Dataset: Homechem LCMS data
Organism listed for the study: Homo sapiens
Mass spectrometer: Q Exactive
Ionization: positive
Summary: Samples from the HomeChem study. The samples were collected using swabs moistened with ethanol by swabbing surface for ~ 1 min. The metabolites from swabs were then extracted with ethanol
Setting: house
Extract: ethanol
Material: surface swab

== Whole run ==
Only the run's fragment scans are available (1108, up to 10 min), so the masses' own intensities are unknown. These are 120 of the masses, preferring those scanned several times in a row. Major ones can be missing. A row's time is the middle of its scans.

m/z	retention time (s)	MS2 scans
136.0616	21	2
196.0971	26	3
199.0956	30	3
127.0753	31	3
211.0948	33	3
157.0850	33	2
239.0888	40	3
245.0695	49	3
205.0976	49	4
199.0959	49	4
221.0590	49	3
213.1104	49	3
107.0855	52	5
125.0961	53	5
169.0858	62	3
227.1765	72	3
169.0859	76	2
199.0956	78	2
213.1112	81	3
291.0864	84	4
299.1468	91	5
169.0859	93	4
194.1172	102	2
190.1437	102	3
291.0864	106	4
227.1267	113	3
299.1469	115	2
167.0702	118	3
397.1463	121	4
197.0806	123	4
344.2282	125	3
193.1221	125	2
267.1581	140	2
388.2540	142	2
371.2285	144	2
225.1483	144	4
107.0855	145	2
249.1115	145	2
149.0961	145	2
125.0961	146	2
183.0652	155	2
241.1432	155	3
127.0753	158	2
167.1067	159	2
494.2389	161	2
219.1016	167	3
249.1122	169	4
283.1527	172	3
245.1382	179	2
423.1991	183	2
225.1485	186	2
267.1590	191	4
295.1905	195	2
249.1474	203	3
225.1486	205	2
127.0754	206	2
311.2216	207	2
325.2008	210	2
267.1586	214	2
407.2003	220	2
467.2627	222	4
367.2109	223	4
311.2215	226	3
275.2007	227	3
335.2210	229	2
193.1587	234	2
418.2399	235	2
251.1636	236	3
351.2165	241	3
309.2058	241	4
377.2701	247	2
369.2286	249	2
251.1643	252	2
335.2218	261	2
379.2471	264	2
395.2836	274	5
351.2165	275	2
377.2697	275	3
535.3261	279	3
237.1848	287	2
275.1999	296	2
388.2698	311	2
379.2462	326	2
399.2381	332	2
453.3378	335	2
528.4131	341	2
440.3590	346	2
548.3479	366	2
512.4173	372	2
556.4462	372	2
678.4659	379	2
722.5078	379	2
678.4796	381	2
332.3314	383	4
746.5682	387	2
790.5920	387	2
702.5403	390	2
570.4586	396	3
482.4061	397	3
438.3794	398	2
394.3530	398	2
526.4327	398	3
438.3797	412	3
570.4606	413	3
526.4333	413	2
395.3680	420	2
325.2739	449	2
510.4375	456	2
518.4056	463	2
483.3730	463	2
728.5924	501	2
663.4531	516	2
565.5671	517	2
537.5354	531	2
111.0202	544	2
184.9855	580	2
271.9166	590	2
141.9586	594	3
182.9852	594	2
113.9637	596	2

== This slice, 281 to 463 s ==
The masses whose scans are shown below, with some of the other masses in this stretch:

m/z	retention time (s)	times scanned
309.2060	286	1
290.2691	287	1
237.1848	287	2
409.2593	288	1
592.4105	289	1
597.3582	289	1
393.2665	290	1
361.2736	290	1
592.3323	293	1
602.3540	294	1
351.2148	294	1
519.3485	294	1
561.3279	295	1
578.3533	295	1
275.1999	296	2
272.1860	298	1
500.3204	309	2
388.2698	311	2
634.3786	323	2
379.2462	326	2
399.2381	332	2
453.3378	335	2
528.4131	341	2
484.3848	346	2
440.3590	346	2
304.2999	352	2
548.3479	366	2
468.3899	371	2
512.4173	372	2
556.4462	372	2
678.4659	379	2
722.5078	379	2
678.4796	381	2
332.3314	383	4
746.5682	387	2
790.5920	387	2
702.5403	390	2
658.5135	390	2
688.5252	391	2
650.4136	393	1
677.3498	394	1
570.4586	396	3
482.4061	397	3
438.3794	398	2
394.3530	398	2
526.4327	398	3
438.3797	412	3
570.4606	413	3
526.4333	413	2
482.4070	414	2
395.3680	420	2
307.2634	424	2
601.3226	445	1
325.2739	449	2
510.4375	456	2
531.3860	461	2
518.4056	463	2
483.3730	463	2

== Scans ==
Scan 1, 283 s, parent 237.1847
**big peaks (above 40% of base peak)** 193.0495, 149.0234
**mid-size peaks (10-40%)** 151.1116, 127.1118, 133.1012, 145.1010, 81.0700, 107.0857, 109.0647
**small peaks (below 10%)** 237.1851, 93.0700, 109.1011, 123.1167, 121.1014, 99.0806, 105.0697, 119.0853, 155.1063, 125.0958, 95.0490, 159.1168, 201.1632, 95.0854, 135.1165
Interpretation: Likely formula C15H24O2 ([M+H]+, ion C15H25O2+). Much of the strong signal is not assigned to this ion.

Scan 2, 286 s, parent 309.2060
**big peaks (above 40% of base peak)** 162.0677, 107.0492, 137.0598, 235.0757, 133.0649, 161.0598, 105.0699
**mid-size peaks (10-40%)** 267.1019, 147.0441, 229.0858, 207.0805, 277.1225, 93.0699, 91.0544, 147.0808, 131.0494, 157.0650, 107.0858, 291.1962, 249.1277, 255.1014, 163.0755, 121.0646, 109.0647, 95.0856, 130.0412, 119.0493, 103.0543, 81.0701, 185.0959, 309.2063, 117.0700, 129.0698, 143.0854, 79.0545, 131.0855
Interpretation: Ion formula probably C18H29O4+. Confidence 0.79.
Annotated peaks:
  m/z 79.0545 C6H7+
  m/z 81.0701 C6H9+
  m/z 91.0544 C7H7+
  m/z 93.0699 C7H9+
  m/z 95.0856 C7H11+
  m/z 103.0543 C8H7+
  m/z 105.0699 C8H9+
  m/z 107.0492 C7H7O+
  m/z 107.0858 C8H11+
  m/z 109.0647 C7H9O+
  m/z 117.0700 C9H9+
  m/z 119.0493 C8H7O+
  m/z 121.0646 C8H9O+
  m/z 129.0698 C10H9+
  m/z 130.0412 C9H6O+•
  m/z 131.0494 C9H7O+
  m/z 131.0855 C10H11+
  m/z 133.0649 C9H9O+
  m/z 137.0598 C8H9O2+
  m/z 143.0854 C11H11+
  m/z 147.0441 C9H7O2+
  m/z 147.0808 C10H11O+
  m/z 157.0650 C11H9O+
  m/z 161.0598 C10H9O2+
  m/z 162.0677 C10H10O2+•
  m/z 163.0755 C10H11O2+
  m/z 291.1962 C18H27O3+
  m/z 309.2063 precursor

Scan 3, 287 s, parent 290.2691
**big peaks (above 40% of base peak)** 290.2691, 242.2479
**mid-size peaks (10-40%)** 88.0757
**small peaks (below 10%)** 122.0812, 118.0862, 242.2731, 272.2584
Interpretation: Likely formula C16H35NO3 ([M+H]+, ion C16H36NO3+). Confidence 0.79.
Structure candidates for C16H35NO3 [M+H]+, most likely first:
  N,N-bis(2-hydroxyethyl)dodecan-1-amine oxide, CCCCCCCCCCCC[N+]([O-])(CCO)CCO 0.46
  other 0.54
Annotated peaks:
  m/z 88.0757 C4H10NO+
  m/z 118.0862 C5H12NO2+
  m/z 122.0812 C4H12NO3+
  m/z 242.2479 C15H32NO+
  m/z 272.2584 C16H34NO2+
  m/z 290.2691 precursor

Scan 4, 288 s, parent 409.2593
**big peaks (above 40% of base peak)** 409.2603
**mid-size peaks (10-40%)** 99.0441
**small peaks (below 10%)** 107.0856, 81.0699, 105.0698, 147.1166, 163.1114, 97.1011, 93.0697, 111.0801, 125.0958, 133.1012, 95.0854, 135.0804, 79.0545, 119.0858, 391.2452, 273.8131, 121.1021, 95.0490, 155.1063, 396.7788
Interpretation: Ion formula probably C23H37O6+. Confidence 0.70.
Annotated peaks:
  m/z 79.0545 C6H7+
  m/z 81.0699 C6H9+
  m/z 93.0697 C7H9+
  m/z 95.0490 C6H7O+
  m/z 95.0854 C7H11+
  m/z 97.1011 C7H13+
  m/z 99.0441 C5H7O2+
  m/z 105.0698 C8H9+
  m/z 107.0856 C8H11+
  m/z 111.0801 C7H11O+
  m/z 119.0858 C9H11+
  m/z 121.1021 C9H13+
  m/z 125.0958 C8H13O+
  m/z 133.1012 C10H13+
  m/z 135.0804 C9H11O+
  m/z 147.1166 C11H15+
  m/z 155.1063 C9H15O2+
  m/z 163.1114 C11H15O+
  m/z 409.2603 precursor

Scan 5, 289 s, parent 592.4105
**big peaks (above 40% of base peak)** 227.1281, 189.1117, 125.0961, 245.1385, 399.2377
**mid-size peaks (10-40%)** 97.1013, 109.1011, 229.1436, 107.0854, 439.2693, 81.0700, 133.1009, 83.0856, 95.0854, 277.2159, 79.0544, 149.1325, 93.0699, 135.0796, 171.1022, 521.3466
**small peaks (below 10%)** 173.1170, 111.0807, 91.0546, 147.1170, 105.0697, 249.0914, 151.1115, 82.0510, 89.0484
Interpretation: Small ions: 171.1022 C9H15O3+, 149.1325 C11H17+, 147.1170 C11H15+, 133.1009 C10H13+, 125.0961 C8H13O+, 111.0807 C7H11O+, 109.1011 C8H13+, 107.0854 C8H11+, 105.0697 C8H9+, 97.1013 C7H13+, 95.0854 C7H11+, 93.0699 C7H9+, 91.0546 C7H7+, 83.0856 C6H11+, 81.0700 C6H9+, 79.0544 C6H7+.

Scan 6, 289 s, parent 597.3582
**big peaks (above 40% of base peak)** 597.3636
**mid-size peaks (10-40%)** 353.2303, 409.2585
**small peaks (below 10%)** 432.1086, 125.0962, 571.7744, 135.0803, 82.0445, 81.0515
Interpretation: Ion formula probably C30H54NaO10+. A better scan would help confirm this. Confidence 0.54.
Annotated peaks:
  m/z 125.0962 C8H13O+
  m/z 135.0803 C9H11O+
  m/z 353.2303 C18H34NaO5+
  m/z 409.2585 C23H37O6+
  m/z 597.3636 precursor

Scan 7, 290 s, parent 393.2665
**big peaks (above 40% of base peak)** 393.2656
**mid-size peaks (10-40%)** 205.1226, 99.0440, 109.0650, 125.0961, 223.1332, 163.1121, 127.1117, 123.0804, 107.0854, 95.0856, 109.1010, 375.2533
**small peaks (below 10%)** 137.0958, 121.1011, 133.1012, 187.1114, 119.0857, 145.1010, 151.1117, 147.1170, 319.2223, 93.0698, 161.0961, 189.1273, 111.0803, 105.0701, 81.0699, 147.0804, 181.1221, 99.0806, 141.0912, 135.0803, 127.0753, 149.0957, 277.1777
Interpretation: Ion formula probably C23H37O5+. Confidence 0.78.
Annotated peaks:
  m/z 81.0699 C6H9+
  m/z 93.0698 C7H9+
  m/z 95.0856 C7H11+
  m/z 99.0440 C5H7O2+
  m/z 99.0806 C6H11O+
  m/z 105.0701 C8H9+
  m/z 107.0854 C8H11+
  m/z 109.0650 C7H9O+
  m/z 109.1010 C8H13+
  m/z 111.0803 C7H11O+
  m/z 119.0857 C9H11+
  m/z 121.1011 C9H13+
  m/z 123.0804 C8H11O+
  m/z 125.0961 C8H13O+
  m/z 127.0753 C7H11O2+
  m/z 127.1117 C8H15O+
  m/z 133.1012 C10H13+
  m/z 135.0803 C9H11O+
  m/z 137.0958 C9H13O+
  m/z 141.0912 C8H13O2+
  m/z 145.1010 C11H13+
  m/z 147.0804 C10H11O+
  m/z 147.1170 C11H15+
  m/z 149.0957 C10H13O+
  m/z 151.1117 C10H15O+
  m/z 161.0961 C11H13O+
  m/z 163.1121 C11H15O+
  m/z 181.1221 C11H17O2+
  m/z 187.1114 C13H15O+
  m/z 189.1273 C13H17O+
  m/z 205.1226 C13H17O2+
  m/z 223.1332 C13H19O3+
  m/z 375.2533 C23H35O4+
  m/z 393.2656 precursor

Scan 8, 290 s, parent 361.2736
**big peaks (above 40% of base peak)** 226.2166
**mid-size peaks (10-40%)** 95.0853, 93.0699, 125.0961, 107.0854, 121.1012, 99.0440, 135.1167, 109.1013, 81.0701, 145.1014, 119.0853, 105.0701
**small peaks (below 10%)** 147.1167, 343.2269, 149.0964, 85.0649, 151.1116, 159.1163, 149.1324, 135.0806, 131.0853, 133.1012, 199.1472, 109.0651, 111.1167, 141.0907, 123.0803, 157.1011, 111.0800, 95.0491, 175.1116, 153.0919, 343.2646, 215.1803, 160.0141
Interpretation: The ion is C23H37O3+. A better scan would help confirm this. Confidence 0.95.
Annotated peaks:
  m/z 81.0701 C6H9+
  m/z 85.0649 C5H9O+
  m/z 93.0699 C7H9+
  m/z 95.0491 C6H7O+
  m/z 95.0853 C7H11+
  m/z 99.0440 C5H7O2+
  m/z 105.0701 C8H9+
  m/z 107.0854 C8H11+
  m/z 109.0651 C7H9O+
  m/z 109.1013 C8H13+
  m/z 111.0800 C7H11O+
  m/z 111.1167 C8H15+
  m/z 119.0853 C9H11+
  m/z 121.1012 C9H13+
  m/z 123.0803 C8H11O+
  m/z 125.0961 C8H13O+
  m/z 131.0853 C10H11+
  m/z 133.1012 C10H13+
  m/z 135.0806 C9H11O+
  m/z 135.1167 C10H15+
  m/z 141.0907 C8H13O2+
  m/z 145.1014 C11H13+
  m/z 147.1167 C11H15+
  m/z 149.0964 C10H13O+
  m/z 149.1324 C11H17+
  m/z 151.1116 C10H15O+
  m/z 153.0919 C9H13O2+
  m/z 157.1011 C12H13+
  m/z 159.1163 C12H15+
  m/z 175.1116 C12H15O+
  m/z 199.1472 C15H19+
  m/z 215.1803 C16H23+
  m/z 343.2646 C23H35O2+

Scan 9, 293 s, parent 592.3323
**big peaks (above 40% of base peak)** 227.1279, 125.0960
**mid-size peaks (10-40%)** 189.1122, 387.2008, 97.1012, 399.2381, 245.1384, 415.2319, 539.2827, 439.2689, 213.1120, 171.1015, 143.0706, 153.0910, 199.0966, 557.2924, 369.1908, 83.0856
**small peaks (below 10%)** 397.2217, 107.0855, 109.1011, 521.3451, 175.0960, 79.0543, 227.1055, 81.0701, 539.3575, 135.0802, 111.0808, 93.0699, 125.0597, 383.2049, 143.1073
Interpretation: Ion formula probably C28H50NO12+.
Annotated peaks:
  m/z 79.0543 C6H7+
  m/z 81.0701 C6H9+
  m/z 83.0856 C6H11+
  m/z 93.0699 C7H9+
  m/z 97.1012 C7H13+
  m/z 107.0855 C8H11+
  m/z 109.1011 C8H13+
  m/z 111.0808 C7H11O+
  m/z 125.0597 C7H9O2+
  m/z 125.0960 C8H13O+
  m/z 135.0802 C9H11O+
  m/z 143.0706 C7H11O3+
  m/z 143.1073 C8H15O2+
  m/z 153.0910 C9H13O2+
  m/z 171.1015 C9H15O3+
  m/z 175.0960 C8H15O4+
  m/z 189.1122 C9H17O4+
  m/z 199.0966 C10H15O4+
  m/z 213.1120 C11H17O4+
  m/z 227.1279 C12H19O4+
  m/z 245.1384 C12H21O5+
  m/z 369.1908 C19H29O7+
  m/z 383.2049 C20H31O7+
  m/z 387.2008 C19H31O8+
  m/z 397.2217 C21H33O7+
  m/z 399.2381 C21H35O7+
  m/z 415.2319 C21H35O8+
  m/z 439.2689 C24H39O7+

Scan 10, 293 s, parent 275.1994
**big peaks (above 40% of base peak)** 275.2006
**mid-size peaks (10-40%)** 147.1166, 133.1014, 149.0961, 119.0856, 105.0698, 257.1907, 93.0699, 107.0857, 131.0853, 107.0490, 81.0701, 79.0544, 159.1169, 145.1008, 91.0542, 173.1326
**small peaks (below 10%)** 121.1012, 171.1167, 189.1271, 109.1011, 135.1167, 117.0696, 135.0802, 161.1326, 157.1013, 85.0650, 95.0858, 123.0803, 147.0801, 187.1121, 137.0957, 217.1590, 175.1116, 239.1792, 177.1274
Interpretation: Ion formula probably C18H27O2+. A better scan would help confirm this. Confidence 0.55.
Annotated peaks:
  m/z 79.0544 C6H7+
  m/z 81.0701 C6H9+
  m/z 85.0650 C5H9O+
  m/z 91.0542 C7H7+
  m/z 93.0699 C7H9+
  m/z 95.0858 C7H11+
  m/z 105.0698 C8H9+
  m/z 107.0490 C7H7O+
  m/z 107.0857 C8H11+
  m/z 109.1011 C8H13+
  m/z 117.0696 C9H9+
  m/z 119.0856 C9H11+
  m/z 121.1012 C9H13+
  m/z 123.0803 C8H11O+
  m/z 131.0853 C10H11+
  m/z 133.1014 C10H13+
  m/z 135.0802 C9H11O+
  m/z 135.1167 C10H15+
  m/z 137.0957 C9H13O+
  m/z 145.1008 C11H13+
  m/z 147.0801 C10H11O+
  m/z 147.1166 C11H15+
  m/z 149.0961 C10H13O+
  m/z 157.1013 C12H13+
  m/z 159.1169 C12H15+
  m/z 161.1326 C12H17+
  m/z 171.1167 C13H15+
  m/z 173.1326 C13H17+
  m/z 175.1116 C12H15O+
  m/z 177.1274 C12H17O+
  m/z 187.1121 C13H15O+
  m/z 189.1271 C13H17O+
  m/z 217.1590 C15H21O+
  m/z 239.1792 C18H23+
  m/z 257.1907 C18H25O+
  m/z 275.2006 precursor

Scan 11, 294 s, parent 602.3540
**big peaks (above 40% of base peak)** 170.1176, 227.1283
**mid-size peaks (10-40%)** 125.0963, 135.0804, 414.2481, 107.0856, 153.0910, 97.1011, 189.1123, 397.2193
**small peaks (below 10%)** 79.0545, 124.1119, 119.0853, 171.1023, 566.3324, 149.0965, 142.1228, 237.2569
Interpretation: Ion formula probably C30H52NO11+. Confidence 0.67.
Annotated peaks:
  m/z 79.0545 C6H7+
  m/z 97.1011 C7H13+
  m/z 107.0856 C8H11+
  m/z 119.0853 C9H11+
  m/z 124.1119 C8H14N+
  m/z 125.0963 C8H13O+
  m/z 135.0804 C9H11O+
  m/z 142.1228 C8H16NO+
  m/z 149.0965 C10H13O+
  m/z 153.0910 C9H13O2+
  m/z 170.1176 C9H16NO2+
  m/z 171.1023 C9H15O3+
  m/z 189.1123 C9H17O4+
  m/z 227.1283 C12H19O4+
  m/z 237.2569 C17H33+
  m/z 414.2481 C21H36NO7+
  m/z 566.3324 C30H48NO9+

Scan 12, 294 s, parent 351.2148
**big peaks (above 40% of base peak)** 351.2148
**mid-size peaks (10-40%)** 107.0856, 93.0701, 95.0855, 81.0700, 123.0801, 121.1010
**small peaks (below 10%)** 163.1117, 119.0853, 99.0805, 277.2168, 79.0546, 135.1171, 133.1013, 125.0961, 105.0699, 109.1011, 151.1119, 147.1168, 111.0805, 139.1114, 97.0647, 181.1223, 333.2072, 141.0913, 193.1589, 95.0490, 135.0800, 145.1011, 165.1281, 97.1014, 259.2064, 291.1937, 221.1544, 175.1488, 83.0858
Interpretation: Ion formula probably C18H32NaO5+. Confidence 0.58.
Annotated peaks:
  m/z 79.0546 C6H7+
  m/z 81.0700 C6H9+
  m/z 83.0858 C6H11+
  m/z 93.0701 C7H9+
  m/z 95.0490 C6H7O+
  m/z 95.0855 C7H11+
  m/z 97.0647 C6H9O+
  m/z 97.1014 C7H13+
  m/z 99.0805 C6H11O+
  m/z 105.0699 C8H9+
  m/z 107.0856 C8H11+
  m/z 109.1011 C8H13+
  m/z 111.0805 C7H11O+
  m/z 119.0853 C9H11+
  m/z 121.1010 C9H13+
  m/z 123.0801 C8H11O+
  m/z 125.0961 C8H13O+
  m/z 133.1013 C10H13+
  m/z 135.0800 C9H11O+
  m/z 135.1171 C10H15+
  m/z 139.1114 C9H15O+
  m/z 141.0913 C8H13O2+
  m/z 145.1011 C11H13+
  m/z 147.1168 C11H15+
  m/z 151.1119 C10H15O+
  m/z 163.1117 C11H15O+
  m/z 165.1281 C11H17O+
  m/z 175.1488 C13H19+
  m/z 181.1223 C11H17O2+
  m/z 193.1589 C13H21O+
  m/z 221.1544 C14H21O2+
  m/z 259.2064 C18H27O+
  m/z 277.2168 C18H29O2+
  m/z 291.1937 C16H28NaO3+
  m/z 351.2148 precursor

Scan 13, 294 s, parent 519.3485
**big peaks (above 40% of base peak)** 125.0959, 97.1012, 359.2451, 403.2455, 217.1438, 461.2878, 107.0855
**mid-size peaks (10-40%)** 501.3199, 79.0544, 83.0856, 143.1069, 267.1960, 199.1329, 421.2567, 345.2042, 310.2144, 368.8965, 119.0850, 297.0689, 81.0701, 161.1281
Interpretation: Small ions: 143.1069 C8H15O2+, 125.0959 C8H13O+, 119.0850 C9H11+, 107.0855 C8H11+, 97.1012 C7H13+, 83.0856 C6H11+, 81.0701 C6H9+, 79.0544 C6H7+.

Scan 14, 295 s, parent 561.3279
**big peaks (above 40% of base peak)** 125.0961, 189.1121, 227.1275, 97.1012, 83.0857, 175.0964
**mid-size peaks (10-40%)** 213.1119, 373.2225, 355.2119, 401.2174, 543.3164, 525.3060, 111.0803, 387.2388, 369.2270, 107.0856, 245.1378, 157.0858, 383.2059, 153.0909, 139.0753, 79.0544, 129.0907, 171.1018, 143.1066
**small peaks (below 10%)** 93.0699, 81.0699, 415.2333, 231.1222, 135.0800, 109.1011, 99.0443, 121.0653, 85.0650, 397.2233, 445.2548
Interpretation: Ion formula probably C28H49O11+.
Annotated peaks:
  m/z 79.0544 C6H7+
  m/z 81.0699 C6H9+
  m/z 83.0857 C6H11+
  m/z 85.0650 C5H9O+
  m/z 93.0699 C7H9+
  m/z 97.1012 C7H13+
  m/z 99.0443 C5H7O2+
  m/z 107.0856 C8H11+
  m/z 109.1011 C8H13+
  m/z 111.0803 C7H11O+
  m/z 121.0653 C8H9O+
  m/z 125.0961 C8H13O+
  m/z 129.0907 C7H13O2+
  m/z 135.0800 C9H11O+
  m/z 139.0753 C8H11O2+
  m/z 143.1066 C8H15O2+
  m/z 153.0909 C9H13O2+
  m/z 157.0858 C8H13O3+
  m/z 171.1018 C9H15O3+
  m/z 175.0964 C8H15O4+
  m/z 189.1121 C9H17O4+
  m/z 213.1119 C11H17O4+
  m/z 227.1275 C12H19O4+
  m/z 231.1222 C11H19O5+
  m/z 245.1378 C12H21O5+
  m/z 355.2119 C19H31O6+
  m/z 369.2270 C20H33O6+
  m/z 373.2225 C19H33O7+
  m/z 383.2059 C20H31O7+
  m/z 387.2388 C20H35O7+
  m/z 397.2233 C21H33O7+
  m/z 401.2174 C20H33O8+
  m/z 415.2333 C21H35O8+
  m/z 525.3060 C28H45O9+
  m/z 543.3164 C28H47O10+

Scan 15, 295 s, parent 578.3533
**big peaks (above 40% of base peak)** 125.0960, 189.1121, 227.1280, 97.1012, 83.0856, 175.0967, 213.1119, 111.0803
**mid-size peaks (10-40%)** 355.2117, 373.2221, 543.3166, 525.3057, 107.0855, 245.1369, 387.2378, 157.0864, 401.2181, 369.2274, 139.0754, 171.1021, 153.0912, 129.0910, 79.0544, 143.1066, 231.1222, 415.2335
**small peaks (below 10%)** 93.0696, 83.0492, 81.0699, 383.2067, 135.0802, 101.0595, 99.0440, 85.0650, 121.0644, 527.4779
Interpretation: Ion formula probably C28H52NO11+.
Annotated peaks:
  m/z 79.0544 C6H7+
  m/z 81.0699 C6H9+
  m/z 83.0492 C5H7O+
  m/z 83.0856 C6H11+
  m/z 85.0650 C5H9O+
  m/z 93.0696 C7H9+
  m/z 97.1012 C7H13+
  m/z 99.0440 C5H7O2+
  m/z 101.0595 C5H9O2+
  m/z 107.0855 C8H11+
  m/z 111.0803 C7H11O+
  m/z 121.0644 C8H9O+
  m/z 125.0960 C8H13O+
  m/z 129.0910 C7H13O2+
  m/z 135.0802 C9H11O+
  m/z 139.0754 C8H11O2+
  m/z 143.1066 C8H15O2+
  m/z 153.0912 C9H13O2+
  m/z 157.0864 C8H13O3+
  m/z 171.1021 C9H15O3+
  m/z 175.0967 C8H15O4+
  m/z 189.1121 C9H17O4+
  m/z 213.1119 C11H17O4+
  m/z 227.1280 C12H19O4+
  m/z 231.1222 C11H19O5+
  m/z 355.2117 C19H31O6+
  m/z 369.2274 C20H33O6+
  m/z 373.2221 C19H33O7+
  m/z 387.2378 C20H35O7+
  m/z 401.2181 C20H33O8+
  m/z 415.2335 C21H35O8+
  m/z 525.3057 C28H45O9+
  m/z 543.3166 C28H47O10+

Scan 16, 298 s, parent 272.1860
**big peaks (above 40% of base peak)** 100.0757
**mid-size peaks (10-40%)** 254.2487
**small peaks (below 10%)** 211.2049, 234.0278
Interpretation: The ion is C14H26NO4+. A better scan would help confirm this. Confidence 0.94.
Annotated peaks:
  m/z 100.0757 C5H10NO+

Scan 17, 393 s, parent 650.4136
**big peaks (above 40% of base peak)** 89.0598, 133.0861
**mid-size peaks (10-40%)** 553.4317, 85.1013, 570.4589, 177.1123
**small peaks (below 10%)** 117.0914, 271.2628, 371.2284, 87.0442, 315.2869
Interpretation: [M+NH4]+ of C29H60O12S; a weak lead is CCCCCCCCCCCCCOCCOCCOCCOCCOCCOCCOCCOCCOS(=O)(=O)O or something close to it. Confidence 0.51.
Structure candidates for C29H60O12S [M+NH4]+, most likely first:
  CCCCCCCCCCCCCOCCOCCOCCOCCOCCOCCOCCOCCOS(=O)(=O)O 0.40
  other 0.60
Annotated peaks:
  m/z 85.1013 C6H13+
  m/z 87.0442 C4H7O2+
  m/z 89.0598 C4H9O2+
  m/z 117.0914 C6H13O2+
  m/z 133.0861 C6H13O3+
  m/z 177.1123 C8H17O4+
  m/z 271.2628 C17H35O2+
  m/z 371.2284 C16H35O9+
  m/z 553.4317 C29H61O9+

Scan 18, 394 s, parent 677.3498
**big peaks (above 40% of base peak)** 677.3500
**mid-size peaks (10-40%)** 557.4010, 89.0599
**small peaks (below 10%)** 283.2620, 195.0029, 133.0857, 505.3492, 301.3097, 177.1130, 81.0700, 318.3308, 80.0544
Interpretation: Elutes with scan 17, and the two masses fit one molecule, C29H60O12S, as [M+NH4]+ there and [M+2Na-H]+ here. Going by this scan only: Small ions: 133.0857 C6H13O3+, 89.0599 C4H9O2+, 81.0700 C6H9+. Often a marker: 133.0857 (polyethylene glycol unit), 89.0599 (polyethylene glycol unit); isomers are possible.

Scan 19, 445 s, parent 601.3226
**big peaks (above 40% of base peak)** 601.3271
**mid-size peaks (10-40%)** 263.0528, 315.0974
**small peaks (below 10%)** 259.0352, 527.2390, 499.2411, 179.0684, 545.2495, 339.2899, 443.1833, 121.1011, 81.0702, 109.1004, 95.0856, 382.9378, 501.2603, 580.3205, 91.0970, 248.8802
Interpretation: Small ions: 121.1011 C9H13+, 95.0856 C7H11+, 81.0702 C6H9+.

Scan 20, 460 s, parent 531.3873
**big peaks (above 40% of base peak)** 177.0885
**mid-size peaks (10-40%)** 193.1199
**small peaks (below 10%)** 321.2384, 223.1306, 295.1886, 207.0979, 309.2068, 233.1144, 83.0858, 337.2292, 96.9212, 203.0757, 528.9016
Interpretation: Ion formula probably C27H56NaO8+. Another ion of the same compound would help confirm this. Confidence 0.64.
Annotated peaks:
  m/z 83.0858 C6H11+

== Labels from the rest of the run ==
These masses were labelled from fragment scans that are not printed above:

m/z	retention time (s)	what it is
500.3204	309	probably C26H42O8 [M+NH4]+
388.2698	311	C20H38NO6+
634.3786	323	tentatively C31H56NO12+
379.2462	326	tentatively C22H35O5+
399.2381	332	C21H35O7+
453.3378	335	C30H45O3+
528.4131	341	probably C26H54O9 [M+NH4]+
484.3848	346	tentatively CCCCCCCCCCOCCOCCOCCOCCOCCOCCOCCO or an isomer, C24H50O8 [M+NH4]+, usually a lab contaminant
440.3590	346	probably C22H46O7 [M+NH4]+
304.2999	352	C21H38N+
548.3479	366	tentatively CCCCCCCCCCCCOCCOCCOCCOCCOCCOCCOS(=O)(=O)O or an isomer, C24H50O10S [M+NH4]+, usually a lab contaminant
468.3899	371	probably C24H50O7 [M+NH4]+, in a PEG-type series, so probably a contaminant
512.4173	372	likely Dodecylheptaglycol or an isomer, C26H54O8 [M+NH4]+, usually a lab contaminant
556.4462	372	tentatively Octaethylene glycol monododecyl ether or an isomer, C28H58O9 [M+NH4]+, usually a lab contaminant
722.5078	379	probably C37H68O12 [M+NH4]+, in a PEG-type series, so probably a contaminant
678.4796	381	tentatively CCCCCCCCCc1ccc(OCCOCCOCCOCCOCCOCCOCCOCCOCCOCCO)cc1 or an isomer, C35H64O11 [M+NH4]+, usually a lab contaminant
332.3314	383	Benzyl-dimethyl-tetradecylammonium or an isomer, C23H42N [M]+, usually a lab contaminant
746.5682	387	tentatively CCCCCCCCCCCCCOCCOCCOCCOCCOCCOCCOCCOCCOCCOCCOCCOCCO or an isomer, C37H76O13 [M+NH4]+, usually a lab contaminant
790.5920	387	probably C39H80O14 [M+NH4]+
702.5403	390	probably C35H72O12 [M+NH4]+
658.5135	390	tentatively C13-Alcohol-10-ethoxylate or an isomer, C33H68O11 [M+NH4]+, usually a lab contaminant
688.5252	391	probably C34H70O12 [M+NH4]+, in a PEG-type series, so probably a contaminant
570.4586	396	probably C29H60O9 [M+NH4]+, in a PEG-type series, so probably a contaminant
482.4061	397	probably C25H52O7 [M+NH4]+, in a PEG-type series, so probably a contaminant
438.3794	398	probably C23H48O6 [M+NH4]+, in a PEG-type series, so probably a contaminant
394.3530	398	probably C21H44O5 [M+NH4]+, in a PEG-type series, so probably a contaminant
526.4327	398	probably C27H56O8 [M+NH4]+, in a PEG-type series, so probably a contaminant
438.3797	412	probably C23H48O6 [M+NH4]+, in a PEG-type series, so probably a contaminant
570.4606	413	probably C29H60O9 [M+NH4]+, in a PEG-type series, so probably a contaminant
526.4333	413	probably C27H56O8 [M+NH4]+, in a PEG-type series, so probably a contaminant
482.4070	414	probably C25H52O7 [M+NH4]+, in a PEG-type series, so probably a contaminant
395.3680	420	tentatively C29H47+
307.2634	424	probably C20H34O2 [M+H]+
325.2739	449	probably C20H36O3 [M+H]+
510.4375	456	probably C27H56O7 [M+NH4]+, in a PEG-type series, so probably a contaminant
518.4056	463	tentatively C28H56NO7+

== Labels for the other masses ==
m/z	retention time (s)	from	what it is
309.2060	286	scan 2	tentatively C18H29O4+
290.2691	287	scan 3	probably C16H35NO3 [M+H]+
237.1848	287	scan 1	probably C15H24O2 [M+H]+ (the spectrum may be mixed)
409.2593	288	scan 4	tentatively C23H37O6+
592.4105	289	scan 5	not assigned
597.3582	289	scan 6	tentatively C30H54NaO10+
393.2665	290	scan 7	tentatively C23H37O5+
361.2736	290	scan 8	probably C23H37O3+
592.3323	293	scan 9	tentatively C28H50NO12+
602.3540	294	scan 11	tentatively C30H52NO11+
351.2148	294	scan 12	tentatively C18H32NaO5+
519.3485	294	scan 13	not assigned
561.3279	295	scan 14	tentatively C28H49O11+
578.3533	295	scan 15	tentatively C28H52NO11+
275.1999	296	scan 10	tentatively C18H27O2+
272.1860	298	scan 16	probably C14H26NO4+
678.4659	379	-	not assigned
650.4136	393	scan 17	tentatively CCCCCCCCCCCCCOCCOCCOCCOCCOCCOCCOCCOCCOS(=O)(=O)O or an isomer, C29H60O12S [M+NH4]+, usually a lab contaminant
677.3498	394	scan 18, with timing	probably [M+2Na-H]+ of the molecule that gives 650.4136 (C29H60O12S), usually a lab contaminant
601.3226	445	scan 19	not assigned
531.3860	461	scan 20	tentatively C27H56NaO8+
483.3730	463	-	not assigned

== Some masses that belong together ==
- At 393 s, 2 masses probably come from one molecule, tentatively CCCCCCCCCCCCCOCCOCCOCCOCCOCCOCCOCCOCCOS(=O)(=O)O or an isomer (C29H60O12S), usually a lab contaminant: 650.4136 [M+NH4]+ and 677.3498 [M+2Na-H]+.